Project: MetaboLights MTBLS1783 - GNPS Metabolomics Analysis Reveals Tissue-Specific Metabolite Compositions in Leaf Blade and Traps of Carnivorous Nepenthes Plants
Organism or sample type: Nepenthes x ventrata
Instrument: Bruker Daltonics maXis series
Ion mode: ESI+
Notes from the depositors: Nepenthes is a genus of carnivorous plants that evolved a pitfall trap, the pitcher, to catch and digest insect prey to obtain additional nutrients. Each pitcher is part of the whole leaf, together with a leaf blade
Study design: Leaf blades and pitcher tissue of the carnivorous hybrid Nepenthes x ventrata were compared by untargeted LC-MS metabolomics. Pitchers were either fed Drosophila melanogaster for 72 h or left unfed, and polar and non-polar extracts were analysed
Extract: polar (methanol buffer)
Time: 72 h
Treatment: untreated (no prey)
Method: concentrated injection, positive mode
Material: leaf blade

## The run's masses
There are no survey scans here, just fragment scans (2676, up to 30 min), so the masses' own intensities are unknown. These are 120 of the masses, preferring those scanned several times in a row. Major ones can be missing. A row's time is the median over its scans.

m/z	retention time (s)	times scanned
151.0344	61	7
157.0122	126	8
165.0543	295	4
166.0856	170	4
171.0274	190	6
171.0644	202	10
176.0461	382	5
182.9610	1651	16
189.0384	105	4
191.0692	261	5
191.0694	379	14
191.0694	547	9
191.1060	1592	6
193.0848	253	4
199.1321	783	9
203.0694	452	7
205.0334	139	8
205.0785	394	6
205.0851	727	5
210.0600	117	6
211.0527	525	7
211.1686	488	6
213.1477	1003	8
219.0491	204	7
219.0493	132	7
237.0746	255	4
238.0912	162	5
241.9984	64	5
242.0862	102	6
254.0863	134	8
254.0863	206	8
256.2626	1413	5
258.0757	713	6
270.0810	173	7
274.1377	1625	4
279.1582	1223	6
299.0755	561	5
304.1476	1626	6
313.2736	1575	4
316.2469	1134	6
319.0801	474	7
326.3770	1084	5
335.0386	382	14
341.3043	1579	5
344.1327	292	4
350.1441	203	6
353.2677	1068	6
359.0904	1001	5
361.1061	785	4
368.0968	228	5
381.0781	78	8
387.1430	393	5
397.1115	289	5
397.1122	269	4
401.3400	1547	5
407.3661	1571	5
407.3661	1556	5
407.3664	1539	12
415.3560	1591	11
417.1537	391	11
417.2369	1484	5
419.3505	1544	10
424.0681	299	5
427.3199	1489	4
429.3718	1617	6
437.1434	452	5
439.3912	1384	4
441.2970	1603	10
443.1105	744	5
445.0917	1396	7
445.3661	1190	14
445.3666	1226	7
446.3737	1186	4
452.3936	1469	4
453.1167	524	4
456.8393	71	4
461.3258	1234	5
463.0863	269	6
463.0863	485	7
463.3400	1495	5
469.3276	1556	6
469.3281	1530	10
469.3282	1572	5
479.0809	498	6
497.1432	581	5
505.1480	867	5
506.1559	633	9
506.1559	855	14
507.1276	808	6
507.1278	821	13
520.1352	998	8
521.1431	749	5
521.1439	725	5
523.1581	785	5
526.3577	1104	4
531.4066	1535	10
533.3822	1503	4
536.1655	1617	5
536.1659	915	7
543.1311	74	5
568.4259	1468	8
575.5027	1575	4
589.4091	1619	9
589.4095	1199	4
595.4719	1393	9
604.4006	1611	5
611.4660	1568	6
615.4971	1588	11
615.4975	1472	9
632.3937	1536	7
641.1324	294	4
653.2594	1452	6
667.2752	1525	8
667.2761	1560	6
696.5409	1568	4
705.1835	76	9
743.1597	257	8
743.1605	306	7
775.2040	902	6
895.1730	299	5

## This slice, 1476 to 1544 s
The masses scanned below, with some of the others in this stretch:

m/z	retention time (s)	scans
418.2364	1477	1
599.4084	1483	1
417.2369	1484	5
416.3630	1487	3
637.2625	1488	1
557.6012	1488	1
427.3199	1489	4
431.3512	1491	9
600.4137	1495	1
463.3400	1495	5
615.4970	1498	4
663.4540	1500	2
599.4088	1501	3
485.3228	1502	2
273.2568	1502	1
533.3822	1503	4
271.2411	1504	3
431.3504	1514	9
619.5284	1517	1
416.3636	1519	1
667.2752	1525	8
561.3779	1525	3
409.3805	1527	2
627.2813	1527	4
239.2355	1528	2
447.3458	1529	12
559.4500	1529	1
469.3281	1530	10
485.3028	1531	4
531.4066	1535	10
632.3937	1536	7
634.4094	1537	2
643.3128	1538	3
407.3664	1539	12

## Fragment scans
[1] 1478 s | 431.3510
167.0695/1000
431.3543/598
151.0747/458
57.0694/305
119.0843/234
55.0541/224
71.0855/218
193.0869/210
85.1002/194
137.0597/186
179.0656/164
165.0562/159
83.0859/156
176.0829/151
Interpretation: Candidate ion formulas, none certain: C28H47O3+, score 0.61. If C28H47O3+: assigned ions: 167.0695 C9H11O3+, 151.0747 C9H11O2+, 137.0597 C8H9O2+, 85.1002 C6H13+, 83.0859 C6H11+, 71.0855 C5H11+, 57.0694 C4H9+, 55.0541 C4H7+.

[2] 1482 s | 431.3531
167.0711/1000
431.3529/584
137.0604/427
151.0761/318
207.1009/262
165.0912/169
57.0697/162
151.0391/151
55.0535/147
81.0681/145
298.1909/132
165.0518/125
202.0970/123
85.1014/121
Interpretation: Low-mass fragments fit 165.0912 C10H13O2+, 85.1014 C6H13+, 57.0697 C4H9+, 55.0535 C4H7+.

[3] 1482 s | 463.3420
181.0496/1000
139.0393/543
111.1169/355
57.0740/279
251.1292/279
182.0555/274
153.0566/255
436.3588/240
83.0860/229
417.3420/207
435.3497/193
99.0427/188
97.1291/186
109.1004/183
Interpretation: Composition C28H47O5+; not identified further. This scan alone may not settle the call.

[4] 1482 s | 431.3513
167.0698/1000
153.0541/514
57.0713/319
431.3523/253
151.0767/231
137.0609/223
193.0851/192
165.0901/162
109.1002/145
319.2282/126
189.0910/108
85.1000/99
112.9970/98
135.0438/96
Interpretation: Tentative composition C28H47O3+. Estimated probability 0.77.
Peak formulas, by exact mass: 109.1002 = C8H13+ | 135.0438 = C8H7O2+ | 153.0541 = C8H9O3+ | 165.0901 = C10H13O2+ | 167.0698 = C9H11O3+ | 189.0910 = C12H13O2+ | 193.0851 = C11H13O3+ | 431.3523 = C28H47O3+ precursor

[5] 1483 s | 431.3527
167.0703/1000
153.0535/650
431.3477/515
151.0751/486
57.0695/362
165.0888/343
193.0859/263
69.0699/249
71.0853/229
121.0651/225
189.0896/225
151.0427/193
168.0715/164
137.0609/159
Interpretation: Low-mass fragments fit 121.0651 C8H9O+, 71.0853 C5H11+, 69.0699 C5H9+, 57.0695 C4H9+.

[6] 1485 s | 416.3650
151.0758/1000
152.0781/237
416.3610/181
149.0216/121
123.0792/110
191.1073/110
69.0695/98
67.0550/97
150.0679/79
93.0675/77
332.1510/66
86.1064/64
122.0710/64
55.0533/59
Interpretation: Low-mass fragments fit 151.0758 C9H11O2+, 122.0710 C6H8N3+, 69.0695 C5H9+.

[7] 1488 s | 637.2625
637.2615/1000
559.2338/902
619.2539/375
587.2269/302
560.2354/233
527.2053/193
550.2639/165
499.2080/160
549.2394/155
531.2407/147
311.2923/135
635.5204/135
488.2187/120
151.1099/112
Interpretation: Likely formula C36H36N4O7 ([M+H]+, ion C36H37N4O7+). Estimated probability 0.73. Class: Tetrapyrroles and derivatives.
Peak formulas, by exact mass: 151.1099 = C8H13N3+• | 499.2080 = C29H29N3O5+• | 549.2394 = C34H33N2O5+ | 559.2338 = C34H31N4O4+ | 587.2269 = C35H31N4O5+ | 619.2539 = C36H35N4O6+ | 637.2615 = C36H37N4O7+ precursor

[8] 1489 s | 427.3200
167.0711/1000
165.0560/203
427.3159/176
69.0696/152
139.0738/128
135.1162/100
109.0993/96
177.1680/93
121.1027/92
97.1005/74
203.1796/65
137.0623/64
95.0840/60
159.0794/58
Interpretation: Tentative composition C28H43O3+.

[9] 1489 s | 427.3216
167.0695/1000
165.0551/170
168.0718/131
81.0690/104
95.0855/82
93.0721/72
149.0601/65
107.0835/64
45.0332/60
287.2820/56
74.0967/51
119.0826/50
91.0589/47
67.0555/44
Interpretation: Composition C28H43O3+; not identified further. This scan alone may not settle the call. Estimated probability 0.94.
Candidates for C28H42O3 [M+H]+, with the chance of each: CC(C)=CCCC(C)=CCCC(C)=CCCC1(C)CCc2c(C)c(C)c(O)c(O)c2O1 0.11 | CC(C)=CCCC(C)=CCCC(C)=CCCC1(C)CCc2c(C)c(OO)cc(C)c2O1 0.11 | CC(C)=CCCC(C)=CCCC(C)=CCCC1(C)CCc2cc(OO)c(C)c(C)c2O1 0.09 | none of these 0.69
Peak formulas, by exact mass: 45.0332 = C2H5O+ | 81.0690 = C6H9+ | 95.0855 = C7H11+ | 149.0601 = C9H9O2+ | 165.0551 = C9H9O3+ | 167.0695 = C9H11O3+

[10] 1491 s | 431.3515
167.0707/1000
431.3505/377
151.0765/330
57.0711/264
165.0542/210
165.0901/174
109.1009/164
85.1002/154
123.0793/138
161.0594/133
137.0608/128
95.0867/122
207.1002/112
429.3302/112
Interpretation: Tentative composition C28H47O3+. Estimated probability 0.58.
Peak formulas, by exact mass: 85.1002 = C6H13+ | 109.1009 = C8H13+ | 123.0793 = C8H11O+ | 161.0594 = C10H9O2+ | 165.0542 = C9H9O3+ | 165.0901 = C10H13O2+ | 167.0707 = C9H11O3+ | 431.3505 = C28H47O3+ precursor

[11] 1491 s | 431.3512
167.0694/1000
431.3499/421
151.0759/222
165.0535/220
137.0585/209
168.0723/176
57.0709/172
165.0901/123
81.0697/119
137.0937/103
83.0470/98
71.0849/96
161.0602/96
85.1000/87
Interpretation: Tentative composition C28H47O3+. Estimated probability 0.84.
Peak formulas, by exact mass: 71.0849 = C5H11+ | 81.0697 = C6H9+ | 151.0759 = C9H11O2+ | 161.0602 = C10H9O2+ | 165.0535 = C9H9O3+ | 165.0901 = C10H13O2+ | 167.0694 = C9H11O3+ | 431.3499 = C28H47O3+ precursor

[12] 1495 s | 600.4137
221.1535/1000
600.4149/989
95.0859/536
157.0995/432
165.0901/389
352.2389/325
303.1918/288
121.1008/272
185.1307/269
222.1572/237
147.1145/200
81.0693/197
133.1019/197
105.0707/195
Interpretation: Low-mass fragments fit 121.1008 C9H13+, 95.0859 C7H11+, 81.0693 C6H9+.

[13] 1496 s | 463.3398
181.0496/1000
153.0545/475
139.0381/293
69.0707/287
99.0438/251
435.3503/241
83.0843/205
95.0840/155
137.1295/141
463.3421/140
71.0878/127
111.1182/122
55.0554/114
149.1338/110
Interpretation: Composition C28H47O5+; not identified further. Estimated probability 0.98.
Peak formulas, by exact mass: 69.0707 = C5H9+ | 99.0438 = C5H7O2+ | 139.0381 = C7H7O3+ | 153.0545 = C8H9O3+ | 181.0496 = C9H9O4+ | 463.3421 = C28H47O5+ precursor

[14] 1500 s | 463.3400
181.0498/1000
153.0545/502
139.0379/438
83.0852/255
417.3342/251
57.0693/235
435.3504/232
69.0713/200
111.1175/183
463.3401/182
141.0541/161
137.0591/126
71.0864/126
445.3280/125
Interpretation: Composition C28H47O5+; not identified further. Estimated probability 0.98.
Peak formulas, by exact mass: 57.0693 = C4H9+ | 83.0852 = C6H11+ | 111.1175 = C8H15+ | 137.0591 = C8H9O2+ | 139.0379 = C7H7O3+ | 141.0541 = C7H9O3+ | 153.0545 = C8H9O3+ | 181.0498 = C9H9O4+ | 417.3342 = C27H45O3+ | 463.3401 = C28H47O5+ precursor

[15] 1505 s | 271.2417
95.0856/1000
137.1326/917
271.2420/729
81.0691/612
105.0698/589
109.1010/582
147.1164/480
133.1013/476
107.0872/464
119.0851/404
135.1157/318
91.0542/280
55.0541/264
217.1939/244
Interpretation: Composition C20H31+; not identified further. Estimated probability 1.00.
Peak formulas, by exact mass: 55.0541 = C4H7+ | 81.0691 = C6H9+ | 91.0542 = C7H7+ | 95.0856 = C7H11+ | 105.0698 = C8H9+ | 109.1010 = C8H13+ | 119.0851 = C9H11+ | 133.1013 = C10H13+ | 135.1157 = C10H15+ | 137.1326 = C10H17+ | 147.1164 = C11H15+ | 217.1939 = C16H25+ | 271.2420 = C20H31+ precursor

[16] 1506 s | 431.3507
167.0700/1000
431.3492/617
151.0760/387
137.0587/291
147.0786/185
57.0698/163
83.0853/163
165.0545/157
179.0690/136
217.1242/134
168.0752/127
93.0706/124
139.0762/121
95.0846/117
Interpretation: Composition C28H47O3+; not identified further. Estimated probability 0.97.
Peak formulas, by exact mass: 57.0698 = C4H9+ | 83.0853 = C6H11+ | 93.0706 = C7H9+ | 95.0846 = C7H11+ | 137.0587 = C8H9O2+ | 151.0760 = C9H11O2+ | 165.0545 = C9H9O3+ | 167.0700 = C9H11O3+ | 431.3492 = C28H47O3+ precursor

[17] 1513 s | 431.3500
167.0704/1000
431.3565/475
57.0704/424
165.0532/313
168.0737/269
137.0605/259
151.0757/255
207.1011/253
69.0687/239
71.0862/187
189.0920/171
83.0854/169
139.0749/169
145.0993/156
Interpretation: Composition C28H47O3+; not identified further. Estimated probability 0.94.
Peak formulas, by exact mass: 57.0704 = C4H9+ | 71.0862 = C5H11+ | 83.0854 = C6H11+ | 137.0605 = C8H9O2+ | 139.0749 = C8H11O2+ | 151.0757 = C9H11O2+ | 167.0704 = C9H11O3+ | 207.1011 = C12H15O3+ | 431.3565 = C28H47O3+ precursor

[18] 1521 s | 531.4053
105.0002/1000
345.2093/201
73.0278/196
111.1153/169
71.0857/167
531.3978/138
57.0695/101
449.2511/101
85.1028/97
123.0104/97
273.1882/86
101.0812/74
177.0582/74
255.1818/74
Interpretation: Likely formula C30H58O5S ([M+H]+, ion C30H59O5S+). Estimated probability 0.93. Class: Carboxylic acids and derivatives.
Peak formulas, by exact mass: 57.0695 = C4H9+ | 71.0857 = C5H11+ | 73.0278 = C3H5O2+ | 105.0002 = C3H5O2S+ | 123.0104 = C3H7O3S+ | 177.0582 = C7H13O3S+ | 273.1882 = C15H29O2S+ | 345.2093 = C18H33O4S+

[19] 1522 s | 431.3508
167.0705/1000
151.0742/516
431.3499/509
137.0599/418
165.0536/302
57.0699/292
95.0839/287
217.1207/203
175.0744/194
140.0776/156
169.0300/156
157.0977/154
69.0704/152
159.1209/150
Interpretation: Composition C28H47O3+; not identified further. Estimated probability 0.91.
Peak formulas, by exact mass: 57.0699 = C4H9+ | 69.0704 = C5H9+ | 137.0599 = C8H9O2+ | 151.0742 = C9H11O2+ | 165.0536 = C9H9O3+ | 167.0705 = C9H11O3+ | 175.0744 = C11H11O2+ | 431.3499 = C28H47O3+ precursor

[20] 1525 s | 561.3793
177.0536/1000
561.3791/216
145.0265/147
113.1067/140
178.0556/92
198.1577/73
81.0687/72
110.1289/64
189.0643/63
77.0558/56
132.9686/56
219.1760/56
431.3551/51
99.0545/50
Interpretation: Tentative composition C33H53O7+. This scan alone may not settle the call. Estimated probability 0.66.
Candidates for C33H52O7 [M+H]+, with the chance of each: COc1cc(C=CC(=O)OCC2COC(=O)CCCCCCCCCCCCCCCCCCCO2)ccc1O 0.33 | none of these 0.67
Peak formulas, by exact mass: 177.0536 = C10H9O3+ | 561.3791 = C33H53O7+ precursor

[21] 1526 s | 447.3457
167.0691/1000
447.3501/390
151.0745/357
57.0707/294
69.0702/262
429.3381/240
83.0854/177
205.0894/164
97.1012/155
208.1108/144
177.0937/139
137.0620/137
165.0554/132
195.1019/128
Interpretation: Composition C28H47O4+; not identified further. Estimated probability 0.93.
Peak formulas, by exact mass: 57.0707 = C4H9+ | 69.0702 = C5H9+ | 83.0854 = C6H11+ | 97.1012 = C7H13+ | 151.0745 = C9H11O2+ | 165.0554 = C9H9O3+ | 167.0691 = C9H11O3+ | 195.1019 = C11H15O3+ | 447.3501 = C28H47O4+ precursor

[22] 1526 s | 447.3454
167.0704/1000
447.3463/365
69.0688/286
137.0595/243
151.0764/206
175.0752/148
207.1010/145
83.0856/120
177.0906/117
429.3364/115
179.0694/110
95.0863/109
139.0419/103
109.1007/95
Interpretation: Composition C28H47O4+; not identified further. Estimated probability 0.91.
Peak formulas, by exact mass: 69.0688 = C5H9+ | 83.0856 = C6H11+ | 95.0863 = C7H11+ | 109.1007 = C8H13+ | 137.0595 = C8H9O2+ | 167.0704 = C9H11O3+ | 175.0752 = C11H11O2+ | 177.0906 = C11H13O2+ | 179.0694 = C10H11O3+ | 207.1010 = C12H15O3+ | 429.3364 = C28H45O3+ | 447.3463 = C28H47O4+ precursor

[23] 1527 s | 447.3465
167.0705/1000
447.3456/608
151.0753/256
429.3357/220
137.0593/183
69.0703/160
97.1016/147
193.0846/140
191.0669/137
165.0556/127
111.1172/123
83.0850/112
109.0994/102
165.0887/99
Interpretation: Composition C28H47O4+; not identified further. Estimated probability 0.91.
Peak formulas, by exact mass: 69.0703 = C5H9+ | 83.0850 = C6H11+ | 97.1016 = C7H13+ | 111.1172 = C8H15+ | 137.0593 = C8H9O2+ | 151.0753 = C9H11O2+ | 167.0705 = C9H11O3+ | 429.3357 = C28H45O3+ | 447.3456 = C28H47O4+ precursor

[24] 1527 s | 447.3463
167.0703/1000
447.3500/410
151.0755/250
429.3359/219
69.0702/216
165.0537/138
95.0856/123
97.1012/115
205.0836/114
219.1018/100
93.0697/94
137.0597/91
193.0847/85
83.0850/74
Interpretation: Composition C28H47O4+; not identified further. Estimated probability 0.91.
Peak formulas, by exact mass: 69.0702 = C5H9+ | 83.0850 = C6H11+ | 93.0697 = C7H9+ | 95.0856 = C7H11+ | 97.1012 = C7H13+ | 137.0597 = C8H9O2+ | 151.0755 = C9H11O2+ | 165.0537 = C9H9O3+ | 167.0703 = C9H11O3+ | 193.0847 = C11H13O3+ | 219.1018 = C13H15O3+ | 429.3359 = C28H45O3+ | 447.3500 = C28H47O4+ precursor

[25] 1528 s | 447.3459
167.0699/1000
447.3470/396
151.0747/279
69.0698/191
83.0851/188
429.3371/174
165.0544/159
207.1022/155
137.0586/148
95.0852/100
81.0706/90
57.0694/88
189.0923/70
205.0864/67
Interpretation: Composition C28H47O4+; not identified further. Estimated probability 0.91.
Peak formulas, by exact mass: 57.0694 = C4H9+ | 69.0698 = C5H9+ | 81.0706 = C6H9+ | 83.0851 = C6H11+ | 95.0852 = C7H11+ | 137.0586 = C8H9O2+ | 151.0747 = C9H11O2+ | 165.0544 = C9H9O3+ | 167.0699 = C9H11O3+ | 205.0864 = C12H13O3+ | 207.1022 = C12H15O3+ | 429.3371 = C28H45O3+ | 447.3470 = C28H47O4+ precursor

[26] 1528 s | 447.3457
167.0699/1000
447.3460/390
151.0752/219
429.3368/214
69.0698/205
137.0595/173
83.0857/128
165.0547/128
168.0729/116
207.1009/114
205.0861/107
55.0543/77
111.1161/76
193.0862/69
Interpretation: Composition C28H47O4+; not identified further. Estimated probability 0.91.
Peak formulas, by exact mass: 55.0543 = C4H7+ | 69.0698 = C5H9+ | 83.0857 = C6H11+ | 111.1161 = C8H15+ | 137.0595 = C8H9O2+ | 151.0752 = C9H11O2+ | 165.0547 = C9H9O3+ | 167.0699 = C9H11O3+ | 193.0862 = C11H13O3+ | 205.0861 = C12H13O3+ | 207.1009 = C12H15O3+ | 429.3368 = C28H45O3+ | 447.3460 = C28H47O4+ precursor

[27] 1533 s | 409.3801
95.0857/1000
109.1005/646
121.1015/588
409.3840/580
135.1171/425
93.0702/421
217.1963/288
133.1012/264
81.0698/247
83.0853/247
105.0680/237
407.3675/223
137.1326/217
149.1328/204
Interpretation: Composition C30H49+; not identified further. This scan alone may not settle the call. Estimated probability 0.91.
Peak formulas, by exact mass: 81.0698 = C6H9+ | 83.0853 = C6H11+ | 93.0702 = C7H9+ | 95.0857 = C7H11+ | 109.1005 = C8H13+ | 121.1015 = C9H13+ | 133.1012 = C10H13+ | 135.1171 = C10H15+ | 137.1326 = C10H17+ | 149.1328 = C11H17+ | 409.3840 = C30H49+ precursor

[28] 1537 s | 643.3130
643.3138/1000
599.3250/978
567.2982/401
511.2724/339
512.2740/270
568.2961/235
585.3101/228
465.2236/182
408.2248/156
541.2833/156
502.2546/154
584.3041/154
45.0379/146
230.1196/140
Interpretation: Mass differences fit CO2 to 599.3250, C5H8O4 to 511.2724.

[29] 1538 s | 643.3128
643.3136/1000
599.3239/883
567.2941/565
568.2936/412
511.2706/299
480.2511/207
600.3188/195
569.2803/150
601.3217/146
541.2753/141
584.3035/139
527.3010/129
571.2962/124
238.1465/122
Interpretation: Mass differences fit CO2 to 599.3239, C5H8O4 to 511.2706.

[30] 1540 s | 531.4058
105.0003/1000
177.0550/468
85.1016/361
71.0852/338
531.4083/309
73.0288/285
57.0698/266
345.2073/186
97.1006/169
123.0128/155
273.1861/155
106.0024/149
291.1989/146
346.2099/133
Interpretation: Likely formula C30H58O5S ([M+H]+, ion C30H59O5S+). Estimated probability 0.87. Class: Carboxylic acids and derivatives.
Candidates for C30H58O5S [M+H]+, with the chance of each: Didodecyl 3,3'-sulphinylbispropionate, CCCCCCCCCCCCOC(=O)CC[S+]([O-])CCC(=O)OCCCCCCCCCCCC 0.19 | CCCCCCCCCCCCOC(=O)CCSCCC(=O)OCCCCCCC(O)CCCCC 0.14 | none of these 0.67
Peak formulas, by exact mass: 57.0698 = C4H9+ | 71.0852 = C5H11+ | 73.0288 = C3H5O2+ | 85.1016 = C6H13+ | 97.1006 = C7H13+ | 105.0003 = C3H5O2S+ | 291.1989 = C15H31O3S+ | 345.2073 = C18H33O4S+ | 531.4083 = C30H59O5S+ precursor

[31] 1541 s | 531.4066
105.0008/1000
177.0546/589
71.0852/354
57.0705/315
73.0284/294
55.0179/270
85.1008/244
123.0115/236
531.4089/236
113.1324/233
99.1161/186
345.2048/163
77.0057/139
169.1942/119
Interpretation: Likely CCCCCCCCCCCCOC(=O)CCSCCC(=O)OCCCCCCC(O)CCCCC or a close isomer (C30H58O5S, [M+H]+). Estimated probability 0.81. Class: Carboxylic acids and derivatives.
Peak formulas, by exact mass: 55.0179 = C3H3O+ | 57.0705 = C4H9+ | 71.0852 = C5H11+ | 73.0284 = C3H5O2+ | 77.0057 = C2H5OS+ | 85.1008 = C6H13+ | 99.1161 = C7H15+ | 105.0008 = C3H5O2S+ | 113.1324 = C8H17+ | 123.0115 = C3H7O3S+ | 169.1942 = C12H25+ | 531.4089 = C30H59O5S+ precursor

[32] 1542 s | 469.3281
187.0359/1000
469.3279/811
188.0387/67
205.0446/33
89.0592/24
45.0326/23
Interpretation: Tentative composition C28H46NaO4+. Another ion of the same compound would help confirm this. Estimated probability 0.88.
Peak formulas, by exact mass: 187.0359 = C9H8NaO3+ | 469.3279 = C28H46NaO4+ precursor

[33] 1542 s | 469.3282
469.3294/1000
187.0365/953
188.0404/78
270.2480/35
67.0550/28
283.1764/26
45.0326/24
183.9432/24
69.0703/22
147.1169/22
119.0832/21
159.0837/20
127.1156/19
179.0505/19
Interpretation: Tentative composition C28H46NaO4+. Another ion of the same compound would help confirm this. Estimated probability 0.84.
Peak formulas, by exact mass: 187.0365 = C9H8NaO3+ | 469.3294 = C28H46NaO4+ precursor

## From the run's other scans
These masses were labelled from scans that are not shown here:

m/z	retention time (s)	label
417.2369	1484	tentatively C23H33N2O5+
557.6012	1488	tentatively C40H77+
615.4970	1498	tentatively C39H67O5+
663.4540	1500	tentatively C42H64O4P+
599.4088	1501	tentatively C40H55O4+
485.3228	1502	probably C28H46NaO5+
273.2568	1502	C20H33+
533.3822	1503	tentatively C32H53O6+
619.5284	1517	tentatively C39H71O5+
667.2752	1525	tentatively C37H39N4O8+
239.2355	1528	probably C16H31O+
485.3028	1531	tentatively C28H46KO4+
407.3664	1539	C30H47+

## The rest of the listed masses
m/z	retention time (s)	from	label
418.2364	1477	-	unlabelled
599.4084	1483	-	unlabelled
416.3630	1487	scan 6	unlabelled
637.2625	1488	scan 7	probably C36H36N4O7 [M+H]+
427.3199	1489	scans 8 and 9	tentatively C28H43O3+
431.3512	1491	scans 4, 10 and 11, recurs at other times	tentatively C28H47O3+ (perhaps background, or a peak's tail)
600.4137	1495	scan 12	unlabelled
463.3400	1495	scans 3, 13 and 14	probably C28H47O5+
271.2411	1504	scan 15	C20H31+
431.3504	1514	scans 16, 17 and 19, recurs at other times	C28H47O3+ (perhaps background, or a peak's tail)
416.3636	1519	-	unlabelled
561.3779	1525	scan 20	tentatively C33H53O7+
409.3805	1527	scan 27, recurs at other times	probably C30H49+ (perhaps background, or a peak's tail)
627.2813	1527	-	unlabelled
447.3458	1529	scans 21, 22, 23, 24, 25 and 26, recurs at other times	C28H47O4+ (perhaps background, or a peak's tail)
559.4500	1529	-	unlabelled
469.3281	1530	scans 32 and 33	tentatively C28H46NaO4+
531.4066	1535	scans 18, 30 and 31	likely CCCCCCCCCCCCOC(=O)CCSCCC(=O)OCCCCCCC(O)CCCCC or an isomer, C30H58O5S [M+H]+, usually a lab contaminant
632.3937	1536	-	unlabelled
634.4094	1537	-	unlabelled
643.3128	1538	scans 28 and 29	unlabelled